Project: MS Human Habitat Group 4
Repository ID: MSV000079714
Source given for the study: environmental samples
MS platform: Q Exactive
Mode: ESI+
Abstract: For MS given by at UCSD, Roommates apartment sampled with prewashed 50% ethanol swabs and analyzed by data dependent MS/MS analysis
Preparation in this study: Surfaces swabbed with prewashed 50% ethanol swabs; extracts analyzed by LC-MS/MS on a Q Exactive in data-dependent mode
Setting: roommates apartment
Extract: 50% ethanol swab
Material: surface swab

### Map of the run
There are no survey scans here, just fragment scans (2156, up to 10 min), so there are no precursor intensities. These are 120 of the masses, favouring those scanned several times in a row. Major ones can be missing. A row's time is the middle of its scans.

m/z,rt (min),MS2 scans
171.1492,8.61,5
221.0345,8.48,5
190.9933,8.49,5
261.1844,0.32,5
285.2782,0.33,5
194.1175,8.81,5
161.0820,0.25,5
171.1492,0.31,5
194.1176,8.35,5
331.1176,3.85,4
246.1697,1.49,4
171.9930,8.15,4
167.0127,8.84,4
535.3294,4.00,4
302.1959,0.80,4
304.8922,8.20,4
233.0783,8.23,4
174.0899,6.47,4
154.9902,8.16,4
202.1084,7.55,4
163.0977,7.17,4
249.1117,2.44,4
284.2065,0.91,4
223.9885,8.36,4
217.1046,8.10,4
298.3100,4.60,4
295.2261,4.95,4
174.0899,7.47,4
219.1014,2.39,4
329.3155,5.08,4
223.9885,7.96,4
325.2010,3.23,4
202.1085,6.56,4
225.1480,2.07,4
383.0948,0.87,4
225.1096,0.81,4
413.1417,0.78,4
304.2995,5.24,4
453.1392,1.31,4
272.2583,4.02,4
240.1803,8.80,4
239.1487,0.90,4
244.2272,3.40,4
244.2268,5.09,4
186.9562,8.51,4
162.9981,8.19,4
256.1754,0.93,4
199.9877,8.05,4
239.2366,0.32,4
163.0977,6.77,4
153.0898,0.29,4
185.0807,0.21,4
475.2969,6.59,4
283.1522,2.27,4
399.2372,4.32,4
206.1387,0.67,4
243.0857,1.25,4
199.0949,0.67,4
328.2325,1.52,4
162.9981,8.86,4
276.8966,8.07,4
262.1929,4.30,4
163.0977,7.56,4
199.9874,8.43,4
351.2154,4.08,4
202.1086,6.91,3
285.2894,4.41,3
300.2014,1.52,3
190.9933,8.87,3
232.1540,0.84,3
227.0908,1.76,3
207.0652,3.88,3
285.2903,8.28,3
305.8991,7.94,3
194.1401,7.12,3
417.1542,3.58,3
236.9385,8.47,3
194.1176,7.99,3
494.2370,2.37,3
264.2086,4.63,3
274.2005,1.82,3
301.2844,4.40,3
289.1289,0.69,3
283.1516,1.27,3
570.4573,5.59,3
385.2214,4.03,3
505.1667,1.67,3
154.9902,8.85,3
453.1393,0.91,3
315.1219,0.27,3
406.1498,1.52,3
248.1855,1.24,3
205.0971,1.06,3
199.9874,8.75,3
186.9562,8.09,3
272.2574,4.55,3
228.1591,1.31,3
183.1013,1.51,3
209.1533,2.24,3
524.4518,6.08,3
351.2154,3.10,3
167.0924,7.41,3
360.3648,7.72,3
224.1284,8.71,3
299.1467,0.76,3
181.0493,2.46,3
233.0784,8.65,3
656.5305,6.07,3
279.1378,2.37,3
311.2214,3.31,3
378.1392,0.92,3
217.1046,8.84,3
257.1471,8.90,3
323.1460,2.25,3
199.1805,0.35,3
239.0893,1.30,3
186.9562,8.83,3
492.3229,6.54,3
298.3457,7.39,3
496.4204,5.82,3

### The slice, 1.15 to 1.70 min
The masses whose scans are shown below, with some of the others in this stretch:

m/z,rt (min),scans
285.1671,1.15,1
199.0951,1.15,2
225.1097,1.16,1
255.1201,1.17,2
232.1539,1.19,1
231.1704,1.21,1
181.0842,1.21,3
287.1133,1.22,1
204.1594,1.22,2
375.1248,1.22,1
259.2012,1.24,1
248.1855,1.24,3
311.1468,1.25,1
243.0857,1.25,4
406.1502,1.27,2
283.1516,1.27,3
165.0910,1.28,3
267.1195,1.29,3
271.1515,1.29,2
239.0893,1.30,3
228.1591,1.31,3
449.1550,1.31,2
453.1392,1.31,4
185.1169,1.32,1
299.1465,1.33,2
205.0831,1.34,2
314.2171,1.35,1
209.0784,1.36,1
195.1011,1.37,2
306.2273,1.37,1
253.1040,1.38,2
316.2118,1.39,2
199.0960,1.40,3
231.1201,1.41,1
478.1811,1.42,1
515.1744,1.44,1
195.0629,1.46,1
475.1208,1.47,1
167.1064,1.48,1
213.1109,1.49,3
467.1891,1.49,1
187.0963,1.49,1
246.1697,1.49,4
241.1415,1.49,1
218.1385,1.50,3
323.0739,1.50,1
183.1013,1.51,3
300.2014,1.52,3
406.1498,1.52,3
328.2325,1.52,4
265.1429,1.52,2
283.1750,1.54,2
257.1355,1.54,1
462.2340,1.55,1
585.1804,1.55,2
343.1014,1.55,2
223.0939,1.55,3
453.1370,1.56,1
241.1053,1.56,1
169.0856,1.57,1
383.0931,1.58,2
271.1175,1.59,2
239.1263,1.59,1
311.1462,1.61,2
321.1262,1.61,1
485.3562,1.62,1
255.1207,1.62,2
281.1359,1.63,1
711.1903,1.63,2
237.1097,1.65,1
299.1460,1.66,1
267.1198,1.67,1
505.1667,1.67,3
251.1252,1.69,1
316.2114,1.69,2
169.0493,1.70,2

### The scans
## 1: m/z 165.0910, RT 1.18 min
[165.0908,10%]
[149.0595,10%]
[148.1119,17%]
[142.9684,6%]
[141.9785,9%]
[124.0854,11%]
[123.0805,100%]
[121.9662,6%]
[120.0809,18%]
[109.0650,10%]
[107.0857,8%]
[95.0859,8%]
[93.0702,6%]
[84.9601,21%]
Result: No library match. Candidate ion formulas, none certain: C10H13O2+, score 0.84. Under C10H13O2+: fragments: 149.0595 C9H9O2+, 123.0805 C8H11O+, 109.0650 C7H9O+, 107.0857 C8H11+, 95.0859 C7H11+, 93.0702 C7H9+. Mass differences fit C2H2O to 123.0805.

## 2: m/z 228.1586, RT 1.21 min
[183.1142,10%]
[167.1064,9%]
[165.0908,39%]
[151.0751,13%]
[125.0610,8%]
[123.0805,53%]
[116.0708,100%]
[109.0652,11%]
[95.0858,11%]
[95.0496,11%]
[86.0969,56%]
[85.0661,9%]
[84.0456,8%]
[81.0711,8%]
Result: C12H22NO3+; most likely C12H21NO3 as [M+H]+. No structure assigned.
Peak assignments: 86.0969: C5H12N+; 95.0496: C6H7O+; 95.0858: C7H11+; 109.0652: C7H9O+; 116.0708: C5H10NO2+; 123.0805: C8H11O+; 151.0751: C9H11O2+; 165.0908: C10H13O2+; 167.1064: C10H15O2+ (loss of C2H7NO)

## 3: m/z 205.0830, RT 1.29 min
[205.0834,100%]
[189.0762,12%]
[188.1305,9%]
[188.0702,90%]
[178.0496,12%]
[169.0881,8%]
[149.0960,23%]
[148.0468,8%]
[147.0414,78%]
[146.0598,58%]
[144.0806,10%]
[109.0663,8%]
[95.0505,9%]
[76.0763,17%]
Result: Best ion formula, uncertain: C10H14NaO3+.

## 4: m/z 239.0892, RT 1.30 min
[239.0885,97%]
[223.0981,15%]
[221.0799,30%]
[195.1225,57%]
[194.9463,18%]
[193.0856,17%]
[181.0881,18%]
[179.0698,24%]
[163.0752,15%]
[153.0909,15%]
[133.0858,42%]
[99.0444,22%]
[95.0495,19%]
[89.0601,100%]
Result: C10H16NaO5+; most likely C10H16O5 as [M+Na]+. No structure assigned. This scan alone may not settle the call.
Peak assignments: 89.0601: C4H9O2+; 95.0495: C6H7O+; 99.0444: C5H7O2+; 133.0858: C6H13O3+; 153.0909: C9H13O2+ (loss of CH3NaO3); 163.0752: C10H11O2+; 179.0698: C10H11O3+; 239.0885: C10H16NaO5+ precursor

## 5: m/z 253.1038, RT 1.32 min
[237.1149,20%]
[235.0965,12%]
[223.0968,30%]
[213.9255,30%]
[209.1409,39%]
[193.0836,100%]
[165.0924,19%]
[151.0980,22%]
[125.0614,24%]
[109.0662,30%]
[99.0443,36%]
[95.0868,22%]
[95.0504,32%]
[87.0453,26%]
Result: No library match. No confident formula. Mass differences fit C2H4O2 to 193.0836. Fragments with one fitting formula: 151.0980 C7H11N4+, 99.0443 C5H7O2+.

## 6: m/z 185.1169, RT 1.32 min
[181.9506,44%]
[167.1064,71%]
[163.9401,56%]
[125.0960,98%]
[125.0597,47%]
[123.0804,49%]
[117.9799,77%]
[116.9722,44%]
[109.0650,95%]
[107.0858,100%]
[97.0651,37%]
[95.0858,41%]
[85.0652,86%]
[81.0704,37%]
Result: C10H17O3+; most likely C10H16O3 as [M+H]+. No structure assigned.
Peak assignments: 81.0704: C6H9+; 85.0652: C5H9O+; 95.0858: C7H11+ (loss of C3H6O3); 97.0651: C6H9O+ (loss of C4H8O2); 107.0858: C8H11+ (loss of C2H6O3); 109.0650: C7H9O+ (loss of C3H8O2); 123.0804: C8H11O+ (loss of C2H6O2); 125.0597: C7H9O2+ (loss of C3H8O); 167.1064: C10H15O2+ (loss of H2O)

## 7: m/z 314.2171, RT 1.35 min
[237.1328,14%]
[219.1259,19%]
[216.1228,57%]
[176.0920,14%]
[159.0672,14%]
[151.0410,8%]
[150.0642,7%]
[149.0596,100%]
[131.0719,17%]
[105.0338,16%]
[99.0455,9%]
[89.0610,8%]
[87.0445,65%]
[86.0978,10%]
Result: Best ion formula, uncertain: C13H32NO7+. Another ion of the same compound would help confirm this.
Peak assignments: 87.0445: C4H7O2+; 105.0338: C7H5O+; 131.0719: C9H9N+•; 149.0596: C9H9O2+; 216.1228: C10H18NO4+; 237.1328: C10H21O6+

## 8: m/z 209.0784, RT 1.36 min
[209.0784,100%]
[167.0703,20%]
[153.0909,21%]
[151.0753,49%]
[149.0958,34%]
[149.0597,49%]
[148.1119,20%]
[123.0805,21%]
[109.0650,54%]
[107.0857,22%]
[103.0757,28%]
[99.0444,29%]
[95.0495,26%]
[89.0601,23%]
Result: Best ion formula, uncertain: C9H14NaO4+. This scan alone may not settle the call.

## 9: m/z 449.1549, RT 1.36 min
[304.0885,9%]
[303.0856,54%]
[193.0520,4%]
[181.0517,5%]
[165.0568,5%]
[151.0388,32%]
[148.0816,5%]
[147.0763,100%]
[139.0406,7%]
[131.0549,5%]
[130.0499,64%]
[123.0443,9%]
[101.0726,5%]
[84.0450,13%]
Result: C21H25N2O9+; most likely C21H24N2O9 as [M+H]+. No structure assigned.
Chance of each structure for C21H24N2O9 [M+H]+: 0.15 NC(=O)CCC(NCc1c(O)cc(O)c2c1OC(c1ccc(O)c(O)c1)C(O)C2)C(=O)O (in silico); 0.85 none of these
Peak assignments: 84.0450: C4H6NO+; 123.0443: C7H7O2+; 130.0499: C5H8NO3+; 147.0763: C5H11N2O3+; 151.0388: C8H7O3+; 303.0856: C16H15O6+

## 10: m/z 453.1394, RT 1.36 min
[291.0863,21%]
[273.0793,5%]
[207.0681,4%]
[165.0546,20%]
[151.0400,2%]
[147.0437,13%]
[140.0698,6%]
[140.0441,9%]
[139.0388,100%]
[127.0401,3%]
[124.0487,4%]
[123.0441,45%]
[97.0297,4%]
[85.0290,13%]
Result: Tentatively Catechin 7-O-glucopyranoside, OCC1OC(Oc2cc(O)c3c(c2)OC(c2ccc(O)c(O)c2)C(O)C3)C(O)C(O)C1O or a related isomer (C21H24O11, [M+H]+). Likely class: Flavonoids.
Peak assignments: 85.0290: C4H5O2+; 123.0441: C7H7O2+; 139.0388: C7H7O3+; 147.0437: C9H7O2+; 165.0546: C9H9O3+; 291.0863: C15H15O6+

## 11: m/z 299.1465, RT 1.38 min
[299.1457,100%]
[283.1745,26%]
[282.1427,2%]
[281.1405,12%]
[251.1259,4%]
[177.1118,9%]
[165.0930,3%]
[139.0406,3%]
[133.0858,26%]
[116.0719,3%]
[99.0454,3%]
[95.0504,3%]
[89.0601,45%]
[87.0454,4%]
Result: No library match. No confident formula. Fragments with one fitting formula: 133.0858 C6H13O3+, 89.0601 C4H9O2+.

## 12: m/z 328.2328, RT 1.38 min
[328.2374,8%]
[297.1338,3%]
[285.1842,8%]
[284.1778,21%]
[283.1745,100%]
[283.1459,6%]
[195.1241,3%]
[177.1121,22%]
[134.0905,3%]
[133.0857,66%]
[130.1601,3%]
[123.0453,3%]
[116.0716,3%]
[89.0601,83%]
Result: [M+NH4]+ of C14H30O7; best candidate, uncertain: CCOCCOCCOCCOCCOCCOCCO.
Chance of each structure for C14H30O7 [M+NH4]+: 0.61 CCOCCOCCOCCOCCOCCOCCO; 0.39 none of these
Peak assignments: 89.0601: C4H9O2+; 133.0857: C6H13O3+; 177.1121: C8H17O4+; 283.1745: C12H27O7+ (loss of C2H7N)

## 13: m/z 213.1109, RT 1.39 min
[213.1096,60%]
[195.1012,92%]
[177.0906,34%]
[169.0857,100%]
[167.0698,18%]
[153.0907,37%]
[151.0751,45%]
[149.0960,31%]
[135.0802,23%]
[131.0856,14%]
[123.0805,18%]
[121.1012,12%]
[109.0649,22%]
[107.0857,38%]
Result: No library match. No confident formula. Mass differences fit H2O to 195.1012, 2 H2O to 177.0906, C2H4O2 to 153.0907, CH2O2 + H2O to 149.0960. Fragments with one fitting formula: 149.0960 C10H13O+, 135.0802 C9H11O+, 123.0805 C8H11O+, 121.1012 C9H13+, 109.0649 C7H9O+, 107.0857 C8H11+.

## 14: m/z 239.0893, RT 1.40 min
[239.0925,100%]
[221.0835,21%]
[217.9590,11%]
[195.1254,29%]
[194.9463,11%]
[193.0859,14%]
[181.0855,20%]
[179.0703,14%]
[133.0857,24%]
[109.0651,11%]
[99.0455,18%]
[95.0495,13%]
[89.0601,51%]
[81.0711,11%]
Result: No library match. No confident formula. Fragments with one fitting formula: 133.0857 C6H13O3+, 109.0651 C7H9O+, 95.0495 C6H7O+, 89.0601 C4H9O2+.

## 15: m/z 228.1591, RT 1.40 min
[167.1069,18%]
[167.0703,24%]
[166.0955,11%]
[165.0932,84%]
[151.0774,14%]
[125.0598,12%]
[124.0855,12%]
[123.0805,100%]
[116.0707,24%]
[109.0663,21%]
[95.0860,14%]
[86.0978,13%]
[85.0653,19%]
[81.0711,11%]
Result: Composition C12H22NO3+; not identified further. This scan alone may not settle the call.

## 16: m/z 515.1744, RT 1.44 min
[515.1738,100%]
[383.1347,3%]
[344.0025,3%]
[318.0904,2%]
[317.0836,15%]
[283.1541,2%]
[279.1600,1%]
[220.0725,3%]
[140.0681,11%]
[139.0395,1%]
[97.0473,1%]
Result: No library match. Candidate ion formulas, none certain: C22H28N4NaO9+, score 0.08. Fragments with one fitting formula: 139.0395 C7H7O3+.

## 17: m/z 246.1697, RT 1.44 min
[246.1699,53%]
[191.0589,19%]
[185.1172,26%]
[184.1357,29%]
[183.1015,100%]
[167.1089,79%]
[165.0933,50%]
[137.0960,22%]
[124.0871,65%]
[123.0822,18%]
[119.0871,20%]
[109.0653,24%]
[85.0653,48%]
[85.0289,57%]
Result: Composition C12H24NO4+; not identified further. This scan alone may not settle the call.

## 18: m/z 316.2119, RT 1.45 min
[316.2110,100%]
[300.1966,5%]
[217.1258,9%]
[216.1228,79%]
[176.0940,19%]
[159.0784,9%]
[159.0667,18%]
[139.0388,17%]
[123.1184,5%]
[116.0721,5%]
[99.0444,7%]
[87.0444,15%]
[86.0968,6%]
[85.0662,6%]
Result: C16H30NO5+; most likely C16H29NO5 as [M+H]+. No structure assigned. This scan alone may not settle the call.
Chance of each structure for C16H29NO5 [M+H]+: 0.28 COC(=O)CCC(=O)OCCN1C(C)(C)CC(O)CC1(C)C; 0.15 C=C(CC(=O)OC)OOCCN1C(C)(C)CC(O)CC1(C)C; 0.57 none of these
Peak assignments: 86.0968: C5H12N+; 87.0444: C4H7O2+; 99.0444: C5H7O2+; 139.0388: C7H7O3+; 216.1228: C10H18NO4+; 316.2110: C16H30NO5+ precursor

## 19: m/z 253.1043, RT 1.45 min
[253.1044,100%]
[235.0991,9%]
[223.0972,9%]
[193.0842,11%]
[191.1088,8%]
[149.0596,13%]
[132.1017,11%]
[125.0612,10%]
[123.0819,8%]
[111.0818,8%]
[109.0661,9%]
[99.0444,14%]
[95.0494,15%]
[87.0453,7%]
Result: Composition C11H18NaO5+; not identified further. Another ion of the same compound would help confirm this.

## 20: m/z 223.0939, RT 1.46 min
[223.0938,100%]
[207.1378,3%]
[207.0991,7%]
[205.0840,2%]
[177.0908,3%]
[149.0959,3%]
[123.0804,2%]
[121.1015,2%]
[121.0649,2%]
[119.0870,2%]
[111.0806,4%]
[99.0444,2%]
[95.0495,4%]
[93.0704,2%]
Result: Best ion formula, uncertain: C10H16NaO4+.

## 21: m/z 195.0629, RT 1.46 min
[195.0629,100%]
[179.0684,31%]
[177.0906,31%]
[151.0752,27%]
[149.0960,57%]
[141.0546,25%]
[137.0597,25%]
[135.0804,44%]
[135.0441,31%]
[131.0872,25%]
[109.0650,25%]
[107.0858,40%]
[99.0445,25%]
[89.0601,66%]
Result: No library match. No confident formula. Fragments with one fitting formula: 141.0546 C7H9O3+, 109.0650 C7H9O+, 99.0445 C5H7O2+, 89.0601 C4H9O2+.

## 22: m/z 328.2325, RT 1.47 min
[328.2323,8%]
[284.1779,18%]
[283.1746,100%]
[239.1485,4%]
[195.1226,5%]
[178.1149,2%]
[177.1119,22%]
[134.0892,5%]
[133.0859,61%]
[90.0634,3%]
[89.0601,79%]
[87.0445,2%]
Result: [M+NH4]+ of C14H30O7; best candidate, uncertain: CCOCCOCCOCCOCCOCCOCCO. Likely class: Organooxygen compounds.
Chance of each structure for C14H30O7 [M+NH4]+: 0.62 CCOCCOCCOCCOCCOCCOCCO; 0.38 none of these
Peak assignments: 89.0601: C4H9O2+; 133.0859: C6H13O3+; 177.1119: C8H17O4+; 195.1226: C8H19O5+; 283.1746: C12H27O7+ (loss of C2H7N); 328.2323: C14H34NO7+ precursor

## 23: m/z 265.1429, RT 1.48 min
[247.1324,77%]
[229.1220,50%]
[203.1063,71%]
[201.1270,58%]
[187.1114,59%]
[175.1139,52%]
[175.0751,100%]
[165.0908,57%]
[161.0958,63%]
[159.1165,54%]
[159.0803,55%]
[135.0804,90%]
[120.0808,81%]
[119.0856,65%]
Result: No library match. No confident formula. Mass differences fit H2O to 247.1324, 2 H2O to 229.1220, CH2O2 + H2O to 201.1270, C6H10O4 to 119.0856. Fragments with one fitting formula: 159.1165 C12H15+, 135.0804 C9H11O+, 120.0808 C8H10N+, 119.0856 C9H11+.

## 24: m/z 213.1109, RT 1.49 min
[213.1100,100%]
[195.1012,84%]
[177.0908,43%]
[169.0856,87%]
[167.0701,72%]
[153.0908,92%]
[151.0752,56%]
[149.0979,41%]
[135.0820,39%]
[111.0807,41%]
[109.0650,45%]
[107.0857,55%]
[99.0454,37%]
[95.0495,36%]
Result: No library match. No confident formula. Mass differences fit H2O to 195.1012, 2 H2O to 177.0908, C2H6O to 167.0701, C2H4O2 to 153.0908. Fragments with one fitting formula: 111.0807 C7H11O+, 109.0650 C7H9O+, 107.0857 C8H11+, 95.0495 C6H7O+.

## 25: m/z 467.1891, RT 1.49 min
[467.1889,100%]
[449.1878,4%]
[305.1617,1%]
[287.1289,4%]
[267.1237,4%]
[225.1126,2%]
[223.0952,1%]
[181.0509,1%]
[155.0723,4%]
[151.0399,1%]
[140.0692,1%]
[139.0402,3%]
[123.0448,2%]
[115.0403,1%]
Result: Best ion formula, uncertain: C21H32NaO10+. Another ion of the same compound would help confirm this.

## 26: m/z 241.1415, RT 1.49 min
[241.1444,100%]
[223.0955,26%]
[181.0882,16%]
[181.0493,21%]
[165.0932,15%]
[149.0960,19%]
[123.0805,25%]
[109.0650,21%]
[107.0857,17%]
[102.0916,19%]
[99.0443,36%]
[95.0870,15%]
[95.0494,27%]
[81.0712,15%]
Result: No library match. No confident formula. Fragments with one fitting formula: 149.0960 C10H13O+, 102.0916 C5H12NO+.

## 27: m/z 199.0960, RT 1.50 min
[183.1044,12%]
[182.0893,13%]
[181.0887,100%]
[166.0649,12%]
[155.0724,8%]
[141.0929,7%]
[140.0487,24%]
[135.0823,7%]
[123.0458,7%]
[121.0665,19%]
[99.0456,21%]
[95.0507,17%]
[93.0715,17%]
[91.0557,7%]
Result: Composition C10H15O4+; not identified further. This scan alone may not settle the call. Some main peaks are unassigned, so the spectrum may be mixed.

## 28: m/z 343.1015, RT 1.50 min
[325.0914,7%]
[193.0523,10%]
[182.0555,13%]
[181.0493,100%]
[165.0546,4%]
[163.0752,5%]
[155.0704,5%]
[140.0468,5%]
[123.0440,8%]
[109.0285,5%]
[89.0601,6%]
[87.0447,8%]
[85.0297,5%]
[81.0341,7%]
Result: Tentatively COc1cc(C(=O)OCC2OC(O)C(O)C(O)C2O)cc(OC)c1O or a related isomer (C15H20O10, [M+H-H2O]+).
Chance of each structure for C15H20O10 [M+H-H2O]+: 0.38 COc1cc(C(=O)OCC2OC(O)C(O)C(O)C2O)cc(OC)c1O; 0.06 Benzoic acid + 1O, 2MeO, O-Hex, COc1cc(C(=O)OC2OC(CO)C(O)C(O)C2O)cc(OC)c1O; 0.56 none of these
Peak assignments: 81.0341: C5H5O+; 87.0447: C4H7O2+; 89.0601: C4H9O2+; 109.0285: C6H5O2+; 123.0440: C7H7O2+; 155.0704: C8H11O3+; 163.0752: C10H11O2+; 165.0546: C9H9O3+; 181.0493: C9H9O4+; 325.0914: C15H17O8+ (loss of H2O)

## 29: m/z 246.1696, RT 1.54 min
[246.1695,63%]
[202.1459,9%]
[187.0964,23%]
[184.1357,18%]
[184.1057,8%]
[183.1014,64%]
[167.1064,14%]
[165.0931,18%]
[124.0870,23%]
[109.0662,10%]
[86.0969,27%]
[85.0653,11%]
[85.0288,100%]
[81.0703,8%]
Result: Best ion formula, uncertain: C12H24NO4+.
Peak assignments: 81.0703: C6H9+; 85.0288: C4H5O2+; 85.0653: C5H9O+; 86.0969: C5H12N+; 167.1064: C10H15O2+; 183.1014: C10H15O3+; 187.0964: C9H15O4+ (loss of C3H9N); 246.1695: C12H24NO4+ precursor

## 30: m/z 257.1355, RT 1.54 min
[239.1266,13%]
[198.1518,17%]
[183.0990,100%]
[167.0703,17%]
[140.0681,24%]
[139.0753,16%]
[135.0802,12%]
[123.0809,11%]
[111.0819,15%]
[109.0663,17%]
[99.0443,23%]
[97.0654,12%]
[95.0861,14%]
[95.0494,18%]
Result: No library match. Candidate ion formulas, none certain: C11H22NaO5+, score 0.13.

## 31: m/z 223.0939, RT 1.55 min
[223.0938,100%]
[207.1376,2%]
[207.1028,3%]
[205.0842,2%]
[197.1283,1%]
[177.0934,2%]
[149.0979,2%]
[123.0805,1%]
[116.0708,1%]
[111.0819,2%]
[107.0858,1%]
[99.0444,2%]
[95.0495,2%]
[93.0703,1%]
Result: Best ion formula, uncertain: C10H16NaO4+. This scan alone may not settle the call.

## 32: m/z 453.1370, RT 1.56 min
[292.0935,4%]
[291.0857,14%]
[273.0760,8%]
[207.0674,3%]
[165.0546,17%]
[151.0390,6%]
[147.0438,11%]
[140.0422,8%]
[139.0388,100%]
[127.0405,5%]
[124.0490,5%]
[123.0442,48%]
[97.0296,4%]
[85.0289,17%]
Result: Tentatively Catechin 7-O-glucopyranoside, OCC1OC(Oc2cc(O)c3c(c2)OC(c2ccc(O)c(O)c2)C(O)C3)C(O)C(O)C1O or a related isomer (C21H24O11, [M+H]+). Likely class: Flavonoids.
Peak assignments: 85.0289: C4H5O2+; 123.0442: C7H7O2+; 139.0388: C7H7O3+; 147.0438: C9H7O2+; 151.0390: C8H7O3+; 165.0546: C9H9O3+; 273.0760: C15H13O5+; 291.0857: C15H15O6+

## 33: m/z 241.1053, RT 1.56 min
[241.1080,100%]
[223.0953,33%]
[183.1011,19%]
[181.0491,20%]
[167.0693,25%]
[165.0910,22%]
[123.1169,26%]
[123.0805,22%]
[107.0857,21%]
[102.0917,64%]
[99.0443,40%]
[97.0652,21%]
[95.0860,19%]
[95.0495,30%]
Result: Best ion formula, uncertain: C12H17O5+.
Peak assignments: 95.0495: C6H7O+; 95.0860: C7H11+; 97.0652: C6H9O+; 99.0443: C5H7O2+; 107.0857: C8H11+; 123.0805: C8H11O+; 123.1169: C9H15+; 165.0910: C10H13O2+ (loss of C2H4O3); 167.0693: C9H11O3+ (loss of C3H6O2); 181.0491: C9H9O4+ (loss of C3H8O); 183.1011: C10H15O3+ (loss of C2H2O2); 241.1080: C12H17O5+ precursor

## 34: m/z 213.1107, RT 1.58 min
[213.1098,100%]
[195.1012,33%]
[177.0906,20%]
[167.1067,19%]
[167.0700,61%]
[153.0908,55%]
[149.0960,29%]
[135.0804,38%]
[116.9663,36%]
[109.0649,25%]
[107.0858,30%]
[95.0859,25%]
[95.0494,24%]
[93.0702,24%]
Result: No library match. No confident formula. Mass differences fit H2O to 195.1012, C2H6O to 167.0700, C2H4O2 to 153.0908, CH2O2 + H2O to 149.0960. Fragments with one fitting formula: 149.0960 C10H13O+, 135.0804 C9H11O+, 109.0649 C7H9O+, 107.0858 C8H11+, 95.0859 C7H11+, 95.0494 C6H7O+, 93.0702 C7H9+.

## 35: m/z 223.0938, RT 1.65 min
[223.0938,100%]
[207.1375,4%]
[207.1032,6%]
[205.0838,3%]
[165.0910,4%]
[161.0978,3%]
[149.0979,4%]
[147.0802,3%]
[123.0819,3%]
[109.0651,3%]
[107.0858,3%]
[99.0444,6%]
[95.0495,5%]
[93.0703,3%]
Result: C10H16NaO4+; most likely C10H16O4 as [M+Na]+. No structure assigned.

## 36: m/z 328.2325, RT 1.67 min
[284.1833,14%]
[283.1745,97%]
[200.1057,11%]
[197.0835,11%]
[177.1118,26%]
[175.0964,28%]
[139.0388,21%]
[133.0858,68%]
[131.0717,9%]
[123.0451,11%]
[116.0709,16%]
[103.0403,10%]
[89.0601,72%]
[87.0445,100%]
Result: C14H34NO7+; most likely C14H30O7 as [M+NH4]+. No structure assigned. Likely class: Organooxygen compounds.
Peak assignments: 87.0445: C4H7O2+; 89.0601: C4H9O2+; 133.0858: C6H13O3+; 139.0388: C7H7O3+; 175.0964: C8H15O4+; 177.1118: C8H17O4+; 283.1745: C12H27O7+ (loss of C2H7N)

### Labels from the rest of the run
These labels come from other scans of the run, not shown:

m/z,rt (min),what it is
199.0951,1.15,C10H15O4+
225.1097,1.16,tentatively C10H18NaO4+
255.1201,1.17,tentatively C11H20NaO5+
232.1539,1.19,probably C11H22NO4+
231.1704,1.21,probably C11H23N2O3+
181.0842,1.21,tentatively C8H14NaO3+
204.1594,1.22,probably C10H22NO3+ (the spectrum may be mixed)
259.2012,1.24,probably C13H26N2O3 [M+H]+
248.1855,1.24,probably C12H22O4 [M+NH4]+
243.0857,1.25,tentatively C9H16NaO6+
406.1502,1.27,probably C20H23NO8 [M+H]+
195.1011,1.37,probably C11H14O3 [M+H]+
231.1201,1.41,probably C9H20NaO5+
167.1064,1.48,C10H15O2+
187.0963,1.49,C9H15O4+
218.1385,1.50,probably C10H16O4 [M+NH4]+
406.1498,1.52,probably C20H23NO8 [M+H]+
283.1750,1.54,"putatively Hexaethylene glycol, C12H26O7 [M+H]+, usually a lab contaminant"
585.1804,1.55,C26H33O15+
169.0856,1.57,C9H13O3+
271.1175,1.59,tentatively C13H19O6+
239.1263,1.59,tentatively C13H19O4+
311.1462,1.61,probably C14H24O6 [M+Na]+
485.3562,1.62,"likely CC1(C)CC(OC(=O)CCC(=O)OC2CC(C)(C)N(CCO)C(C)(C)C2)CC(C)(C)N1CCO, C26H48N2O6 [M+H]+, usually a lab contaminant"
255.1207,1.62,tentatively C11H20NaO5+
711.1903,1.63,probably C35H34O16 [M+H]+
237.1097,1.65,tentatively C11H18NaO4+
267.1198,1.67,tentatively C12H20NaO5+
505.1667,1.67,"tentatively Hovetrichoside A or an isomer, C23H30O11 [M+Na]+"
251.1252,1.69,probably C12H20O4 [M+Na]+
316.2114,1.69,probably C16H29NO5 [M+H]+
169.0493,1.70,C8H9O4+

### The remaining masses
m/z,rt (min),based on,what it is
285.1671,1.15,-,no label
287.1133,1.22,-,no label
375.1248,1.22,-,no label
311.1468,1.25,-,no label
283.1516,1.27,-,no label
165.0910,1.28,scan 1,no label
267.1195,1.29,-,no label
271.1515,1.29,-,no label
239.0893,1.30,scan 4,probably C10H16O5 [M+Na]+
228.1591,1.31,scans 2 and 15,probably C12H21NO3 [M+H]+
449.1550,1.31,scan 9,probably C21H24N2O9 [M+H]+
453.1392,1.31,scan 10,"tentatively Catechin 7-O-glucopyranoside or an isomer, C21H24O11 [M+H]+"
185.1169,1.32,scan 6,probably C10H16O3 [M+H]+
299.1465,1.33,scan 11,no label
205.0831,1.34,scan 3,tentatively C10H14NaO3+
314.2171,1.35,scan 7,tentatively C13H32NO7+
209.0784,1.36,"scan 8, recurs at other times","tentatively C9H14NaO4+ (perhaps background, or a peak's tail)"
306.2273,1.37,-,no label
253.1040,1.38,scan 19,probably C11H18NaO5+
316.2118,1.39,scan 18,probably C16H29NO5 [M+H]+
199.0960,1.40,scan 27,probably C10H15O4+ (the spectrum may be mixed)
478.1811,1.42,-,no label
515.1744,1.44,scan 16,no label
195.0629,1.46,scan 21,no label
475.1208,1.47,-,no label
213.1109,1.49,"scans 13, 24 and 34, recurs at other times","no label (perhaps background, or a peak's tail)"
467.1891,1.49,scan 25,tentatively C21H32NaO10+
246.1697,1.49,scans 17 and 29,probably C12H24NO4+
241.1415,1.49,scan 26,no label
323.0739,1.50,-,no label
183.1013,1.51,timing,probably [M+H-H2O]+ of the molecule that gives 218.1385 (C10H16O4)
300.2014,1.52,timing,"probably [M+NH4]+ of the molecule that gives 283.1750 (putatively Hexaethylene glycol), usually a lab contaminant"
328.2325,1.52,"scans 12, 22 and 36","tentatively CCOCCOCCOCCOCCOCCOCCO, C14H30O7 [M+NH4]+, usually a lab contaminant"
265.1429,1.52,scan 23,no label
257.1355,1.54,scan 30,no label
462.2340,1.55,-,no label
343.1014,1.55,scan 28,"tentatively COc1cc(C(=O)OCC2OC(O)C(O)C(O)C2O)cc(OC)c1O or an isomer, C15H20O10 [M+H-H2O]+"
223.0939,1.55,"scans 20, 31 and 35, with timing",probably [M+Na]+ of the molecule that gives 218.1385 (C10H16O4)
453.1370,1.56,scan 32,"tentatively Catechin 7-O-glucopyranoside or an isomer, C21H24O11 [M+H]+"
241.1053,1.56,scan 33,tentatively C12H17O5+
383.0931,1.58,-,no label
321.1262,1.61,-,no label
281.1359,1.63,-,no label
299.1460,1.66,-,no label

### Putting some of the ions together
- At 1.50 min, 3 masses probably come from one molecule, C10H16O4: 218.1385 [M+NH4]+, 223.0939 [M+Na]+ and 183.1013 [M+H-H2O]+.
- At 1.54 min, 2 masses probably come from one molecule, putatively Hexaethylene glycol (C12H26O7), usually a lab contaminant: 283.1750 [M+H]+ and 300.2014 [M+NH4]+.